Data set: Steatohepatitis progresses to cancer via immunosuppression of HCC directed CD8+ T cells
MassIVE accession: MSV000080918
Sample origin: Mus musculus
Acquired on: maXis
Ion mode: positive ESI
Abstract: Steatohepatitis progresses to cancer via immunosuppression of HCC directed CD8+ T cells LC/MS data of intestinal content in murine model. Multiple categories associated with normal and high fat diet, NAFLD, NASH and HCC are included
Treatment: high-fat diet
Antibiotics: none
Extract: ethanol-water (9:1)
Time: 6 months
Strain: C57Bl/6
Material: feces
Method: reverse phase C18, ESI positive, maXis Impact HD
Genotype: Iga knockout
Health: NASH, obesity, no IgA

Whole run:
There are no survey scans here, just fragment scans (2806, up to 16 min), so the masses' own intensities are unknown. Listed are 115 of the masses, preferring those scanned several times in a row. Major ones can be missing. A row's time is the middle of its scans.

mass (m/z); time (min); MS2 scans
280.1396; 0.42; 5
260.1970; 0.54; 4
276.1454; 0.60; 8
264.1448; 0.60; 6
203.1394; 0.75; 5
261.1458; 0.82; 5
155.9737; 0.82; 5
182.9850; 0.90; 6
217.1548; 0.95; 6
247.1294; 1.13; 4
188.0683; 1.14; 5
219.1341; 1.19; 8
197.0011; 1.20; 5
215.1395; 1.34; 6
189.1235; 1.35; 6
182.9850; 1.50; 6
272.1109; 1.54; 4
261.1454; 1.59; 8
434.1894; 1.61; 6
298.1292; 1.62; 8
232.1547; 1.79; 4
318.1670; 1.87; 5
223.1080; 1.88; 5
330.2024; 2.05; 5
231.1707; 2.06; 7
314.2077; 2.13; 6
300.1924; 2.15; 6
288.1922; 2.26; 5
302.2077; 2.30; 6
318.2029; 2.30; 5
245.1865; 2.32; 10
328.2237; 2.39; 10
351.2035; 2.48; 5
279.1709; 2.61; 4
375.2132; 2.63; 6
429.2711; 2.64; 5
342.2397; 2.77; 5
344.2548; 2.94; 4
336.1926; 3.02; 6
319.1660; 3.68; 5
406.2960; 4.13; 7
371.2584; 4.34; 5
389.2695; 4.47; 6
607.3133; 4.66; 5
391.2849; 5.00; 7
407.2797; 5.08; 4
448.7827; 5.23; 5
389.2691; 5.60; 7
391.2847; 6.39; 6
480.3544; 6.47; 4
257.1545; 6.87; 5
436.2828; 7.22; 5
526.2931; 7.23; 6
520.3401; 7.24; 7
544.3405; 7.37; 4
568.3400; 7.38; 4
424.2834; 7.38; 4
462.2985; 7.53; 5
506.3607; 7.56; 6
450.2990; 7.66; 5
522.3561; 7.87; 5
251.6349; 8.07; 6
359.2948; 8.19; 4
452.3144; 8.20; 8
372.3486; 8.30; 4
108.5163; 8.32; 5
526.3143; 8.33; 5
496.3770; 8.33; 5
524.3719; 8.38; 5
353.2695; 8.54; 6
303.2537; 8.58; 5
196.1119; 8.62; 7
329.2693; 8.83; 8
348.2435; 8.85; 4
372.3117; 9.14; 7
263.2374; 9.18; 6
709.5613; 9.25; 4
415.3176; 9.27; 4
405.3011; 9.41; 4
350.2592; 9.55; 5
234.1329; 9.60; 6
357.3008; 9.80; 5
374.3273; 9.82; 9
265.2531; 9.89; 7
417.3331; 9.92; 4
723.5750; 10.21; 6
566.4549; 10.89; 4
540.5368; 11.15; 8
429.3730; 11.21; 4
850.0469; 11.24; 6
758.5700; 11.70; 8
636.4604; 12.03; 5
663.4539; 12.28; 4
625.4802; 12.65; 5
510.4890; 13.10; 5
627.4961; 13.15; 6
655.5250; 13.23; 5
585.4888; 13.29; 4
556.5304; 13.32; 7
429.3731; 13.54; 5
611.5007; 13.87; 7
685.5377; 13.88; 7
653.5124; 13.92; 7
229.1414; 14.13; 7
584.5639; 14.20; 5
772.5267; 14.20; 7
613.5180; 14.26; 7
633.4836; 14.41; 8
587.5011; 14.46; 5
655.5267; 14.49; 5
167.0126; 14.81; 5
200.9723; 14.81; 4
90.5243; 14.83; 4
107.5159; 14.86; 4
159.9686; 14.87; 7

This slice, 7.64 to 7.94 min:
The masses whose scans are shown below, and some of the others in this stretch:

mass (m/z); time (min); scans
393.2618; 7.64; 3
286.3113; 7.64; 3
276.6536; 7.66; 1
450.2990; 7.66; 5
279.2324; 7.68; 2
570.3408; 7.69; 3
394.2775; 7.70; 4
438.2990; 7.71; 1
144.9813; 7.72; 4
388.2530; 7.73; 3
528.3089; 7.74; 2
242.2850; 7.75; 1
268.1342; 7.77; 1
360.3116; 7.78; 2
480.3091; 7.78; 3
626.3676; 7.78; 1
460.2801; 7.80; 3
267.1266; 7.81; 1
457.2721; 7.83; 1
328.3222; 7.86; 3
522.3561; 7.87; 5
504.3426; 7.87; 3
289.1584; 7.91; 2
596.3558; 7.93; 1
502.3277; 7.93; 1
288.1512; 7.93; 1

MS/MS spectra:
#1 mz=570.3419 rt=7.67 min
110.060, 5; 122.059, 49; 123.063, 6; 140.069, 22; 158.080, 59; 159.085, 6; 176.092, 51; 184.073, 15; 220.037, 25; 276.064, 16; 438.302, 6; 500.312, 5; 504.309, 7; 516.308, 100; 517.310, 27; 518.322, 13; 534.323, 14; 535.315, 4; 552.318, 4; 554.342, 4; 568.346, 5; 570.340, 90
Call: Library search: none. Formula: undetermined. Losses from the precursor: 3 H2O to 516.308. By mass alone: 110.060 C6H8NO+.

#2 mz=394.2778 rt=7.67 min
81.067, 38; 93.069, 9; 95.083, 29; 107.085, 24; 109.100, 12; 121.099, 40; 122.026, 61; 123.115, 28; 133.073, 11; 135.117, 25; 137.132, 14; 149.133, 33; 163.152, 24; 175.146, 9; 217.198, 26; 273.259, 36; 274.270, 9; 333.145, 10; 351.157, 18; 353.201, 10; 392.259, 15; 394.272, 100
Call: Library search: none. Formula: undetermined. By mass alone: 137.132 C10H17+, 135.117 C10H15+, 107.085 C8H11+, 93.069 C7H9+.

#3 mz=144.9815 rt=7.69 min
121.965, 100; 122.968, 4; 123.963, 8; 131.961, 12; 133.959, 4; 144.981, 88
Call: Likely inorganic or metal-containing ion. Confidence 0.80.

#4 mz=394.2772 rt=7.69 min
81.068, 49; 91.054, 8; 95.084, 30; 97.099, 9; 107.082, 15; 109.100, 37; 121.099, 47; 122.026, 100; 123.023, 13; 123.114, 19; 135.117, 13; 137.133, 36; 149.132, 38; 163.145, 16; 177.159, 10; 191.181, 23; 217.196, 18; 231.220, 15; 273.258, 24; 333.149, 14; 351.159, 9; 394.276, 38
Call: The ion is C23H40NO2S+. This scan alone may not settle the call.

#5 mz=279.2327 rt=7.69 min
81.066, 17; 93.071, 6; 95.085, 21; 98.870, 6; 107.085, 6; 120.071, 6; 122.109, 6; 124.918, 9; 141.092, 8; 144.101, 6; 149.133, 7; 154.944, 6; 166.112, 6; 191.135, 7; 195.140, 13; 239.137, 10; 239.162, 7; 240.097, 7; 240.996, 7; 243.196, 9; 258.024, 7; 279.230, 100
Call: Best ion formula, uncertain: C18H31O2+.

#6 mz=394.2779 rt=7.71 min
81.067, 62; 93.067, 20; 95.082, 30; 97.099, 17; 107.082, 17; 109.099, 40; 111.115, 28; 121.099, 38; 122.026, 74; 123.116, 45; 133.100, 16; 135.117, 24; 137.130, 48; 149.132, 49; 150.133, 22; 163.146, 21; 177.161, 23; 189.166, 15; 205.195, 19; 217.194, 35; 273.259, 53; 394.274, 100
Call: The ion is C23H40NO2S+. This scan alone may not settle the call.

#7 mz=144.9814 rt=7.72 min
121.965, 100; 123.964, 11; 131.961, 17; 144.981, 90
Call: Likely inorganic or metal-containing ion. Confidence 0.80.

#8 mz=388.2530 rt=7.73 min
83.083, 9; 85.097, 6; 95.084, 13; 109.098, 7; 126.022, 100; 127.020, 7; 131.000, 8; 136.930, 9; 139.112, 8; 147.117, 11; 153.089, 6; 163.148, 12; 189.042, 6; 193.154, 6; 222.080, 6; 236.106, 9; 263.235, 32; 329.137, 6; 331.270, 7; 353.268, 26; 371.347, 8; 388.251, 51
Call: Ion C20H38NO4S+, likely [M+H]+ of C20H37NO4S; structure open. Confidence 0.88. Class: Fatty Acyls.
Peak formulas, by exact mass:
388.251 precursor
222.080 C8H16NO4S+
163.148 C12H19+
147.117 C11H15+
139.112 C9H15O+
127.020 C6H7OS+
126.022 C2H8NO3S+

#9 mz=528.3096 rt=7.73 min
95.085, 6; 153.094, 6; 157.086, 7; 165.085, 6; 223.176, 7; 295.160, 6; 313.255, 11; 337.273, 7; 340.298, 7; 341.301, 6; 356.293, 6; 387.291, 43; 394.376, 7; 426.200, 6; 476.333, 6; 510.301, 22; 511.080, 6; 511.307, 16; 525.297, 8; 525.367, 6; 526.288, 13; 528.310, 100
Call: LPE 22:5, C27H46NO7P, [M+H]+; lysophosphatidylethanolamine by its class-specific fragments.
Peak formulas, by exact mass:
528.310 precursor
426.200 C21H33NO6P+
356.293 C24H38NO+
340.298 C24H38N+
337.273 C21H37O3+
157.086 C8H13O3+
95.085 C7H11+

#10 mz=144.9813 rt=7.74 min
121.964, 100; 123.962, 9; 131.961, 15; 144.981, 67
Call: Likely inorganic or metal-containing ion. Confidence 0.80.

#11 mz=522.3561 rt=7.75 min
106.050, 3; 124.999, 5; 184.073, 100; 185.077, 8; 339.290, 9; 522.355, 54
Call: The ion is C26H53NO7P+. Confidence 1.00. Class: Glycerophospholipids.
Peak formulas, by exact mass:
522.355 precursor
184.073 C5H15NO4P+
124.999 C2H6O4P+

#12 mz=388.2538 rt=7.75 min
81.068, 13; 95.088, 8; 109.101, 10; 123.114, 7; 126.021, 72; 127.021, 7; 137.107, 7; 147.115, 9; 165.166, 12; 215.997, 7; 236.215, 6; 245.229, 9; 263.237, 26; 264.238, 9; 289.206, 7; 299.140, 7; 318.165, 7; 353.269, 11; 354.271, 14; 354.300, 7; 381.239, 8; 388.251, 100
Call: A weak lead: FA 18:2 amide of taurine, C20H37NO4S, [M+H]+. This scan alone may not settle the call. Confidence 0.69.
Peak formulas, by exact mass:
388.251 precursor
263.237 C18H31O+
245.229 C15H33S+
127.021 C6H7OS+
126.021 C2H8NO3S+
109.101 C8H13+

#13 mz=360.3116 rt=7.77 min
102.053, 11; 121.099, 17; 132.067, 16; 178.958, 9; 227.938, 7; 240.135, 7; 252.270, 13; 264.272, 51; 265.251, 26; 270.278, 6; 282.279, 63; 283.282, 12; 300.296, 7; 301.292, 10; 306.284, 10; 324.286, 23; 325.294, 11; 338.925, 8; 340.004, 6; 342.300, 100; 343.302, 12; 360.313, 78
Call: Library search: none. Formula: undetermined. Losses from the precursor: H2O to 342.300.

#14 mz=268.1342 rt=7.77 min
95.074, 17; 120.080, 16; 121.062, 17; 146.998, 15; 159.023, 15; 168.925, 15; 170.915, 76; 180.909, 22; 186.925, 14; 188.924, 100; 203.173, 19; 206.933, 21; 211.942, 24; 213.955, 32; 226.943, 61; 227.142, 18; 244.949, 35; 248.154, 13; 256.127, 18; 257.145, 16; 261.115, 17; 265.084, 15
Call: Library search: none. Formula: undetermined. By mass alone: 120.080 C8H10N+.

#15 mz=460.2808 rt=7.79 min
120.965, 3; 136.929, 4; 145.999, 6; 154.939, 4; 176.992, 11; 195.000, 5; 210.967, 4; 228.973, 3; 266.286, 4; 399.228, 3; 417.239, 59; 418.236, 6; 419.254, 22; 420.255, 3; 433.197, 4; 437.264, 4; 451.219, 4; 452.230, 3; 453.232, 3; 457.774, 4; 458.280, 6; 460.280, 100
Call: Best ion formula, uncertain: C21H44NNaO6P+.

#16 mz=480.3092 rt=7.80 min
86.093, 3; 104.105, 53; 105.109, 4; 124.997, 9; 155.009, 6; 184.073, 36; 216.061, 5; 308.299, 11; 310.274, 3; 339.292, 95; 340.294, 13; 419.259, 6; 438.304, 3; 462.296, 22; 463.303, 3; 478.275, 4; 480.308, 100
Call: The ion is C23H47NO7P+. This scan alone may not settle the call.

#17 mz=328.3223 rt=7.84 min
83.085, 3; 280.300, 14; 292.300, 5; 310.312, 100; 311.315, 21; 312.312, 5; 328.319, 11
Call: The ion is C20H42NO2+. This scan alone may not settle the call.

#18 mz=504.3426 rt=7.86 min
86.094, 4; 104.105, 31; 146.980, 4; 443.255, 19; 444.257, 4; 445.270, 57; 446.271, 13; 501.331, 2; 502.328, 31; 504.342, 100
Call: The ion is C24H52NNaO6P+. This scan alone may not settle the call.

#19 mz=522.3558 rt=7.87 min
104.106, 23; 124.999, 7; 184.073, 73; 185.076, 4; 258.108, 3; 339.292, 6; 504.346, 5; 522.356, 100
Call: Level 3: LPC 18:1 | C26H52NO7P | [M+H]+. Double-bond position and branching are not determined.
Peak formulas, by exact mass:
522.356 precursor
184.073 C5H15NO4P+
124.999 C2H6O4P+
104.106 C5H14NO+

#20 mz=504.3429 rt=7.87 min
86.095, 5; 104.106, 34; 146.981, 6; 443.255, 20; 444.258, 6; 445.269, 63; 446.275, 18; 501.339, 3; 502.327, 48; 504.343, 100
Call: A weak lead: LPC O-16:0, C24H52NO6P, [M+Na]+.

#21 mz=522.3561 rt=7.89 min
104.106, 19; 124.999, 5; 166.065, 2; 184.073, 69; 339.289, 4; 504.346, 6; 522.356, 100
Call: Lipid: LPC 18:1 (C26H52NO7P, [M+H]+).
Peak formulas, by exact mass:
522.356 precursor
339.289 C21H39O3+
184.073 C5H15NO4P+
124.999 C2H6O4P+
104.106 C5H14NO+

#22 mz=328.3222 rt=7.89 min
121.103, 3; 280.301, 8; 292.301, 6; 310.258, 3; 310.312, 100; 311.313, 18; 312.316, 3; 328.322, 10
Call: Best ion formula, uncertain: C20H42NO2+.

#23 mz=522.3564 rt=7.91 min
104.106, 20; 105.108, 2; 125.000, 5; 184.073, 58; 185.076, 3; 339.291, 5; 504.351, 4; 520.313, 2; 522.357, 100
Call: lysophosphatidylcholine; LPC 18:1; C26H52NO7P; [M+H]+.
Peak formulas, by exact mass:
522.357 precursor
184.073 C5H15NO4P+
125.000 C2H6O4P+
104.106 C5H14NO+

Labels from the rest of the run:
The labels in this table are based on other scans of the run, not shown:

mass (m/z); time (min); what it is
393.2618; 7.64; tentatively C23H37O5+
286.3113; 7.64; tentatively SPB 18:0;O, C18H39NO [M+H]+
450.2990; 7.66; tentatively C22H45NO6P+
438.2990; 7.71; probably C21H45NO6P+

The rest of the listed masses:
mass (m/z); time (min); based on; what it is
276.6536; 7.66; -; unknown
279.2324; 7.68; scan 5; tentatively C18H31O2+
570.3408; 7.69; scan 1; unknown
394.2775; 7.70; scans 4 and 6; probably C23H40NO2S+
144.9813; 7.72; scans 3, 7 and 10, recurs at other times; probably an inorganic or metal-containing ion (perhaps background, or a peak's tail)
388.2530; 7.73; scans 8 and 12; tentatively FA 18:2 amide of taurine, C20H37NO4S [M+H]+
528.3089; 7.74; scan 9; LPE 22:5, C27H46NO7P [M+H]+
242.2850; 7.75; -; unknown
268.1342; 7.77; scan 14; unknown
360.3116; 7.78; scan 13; unknown
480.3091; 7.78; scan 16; probably C23H47NO7P+
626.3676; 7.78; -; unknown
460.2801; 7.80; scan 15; tentatively C21H44NNaO6P+
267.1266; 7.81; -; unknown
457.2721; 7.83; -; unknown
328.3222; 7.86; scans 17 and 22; probably C20H42NO2+
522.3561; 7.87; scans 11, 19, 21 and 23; LPC 18:1, C26H52NO7P [M+H]+
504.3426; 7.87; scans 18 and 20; tentatively LPC O-16:0, C24H52NO6P [M+Na]+
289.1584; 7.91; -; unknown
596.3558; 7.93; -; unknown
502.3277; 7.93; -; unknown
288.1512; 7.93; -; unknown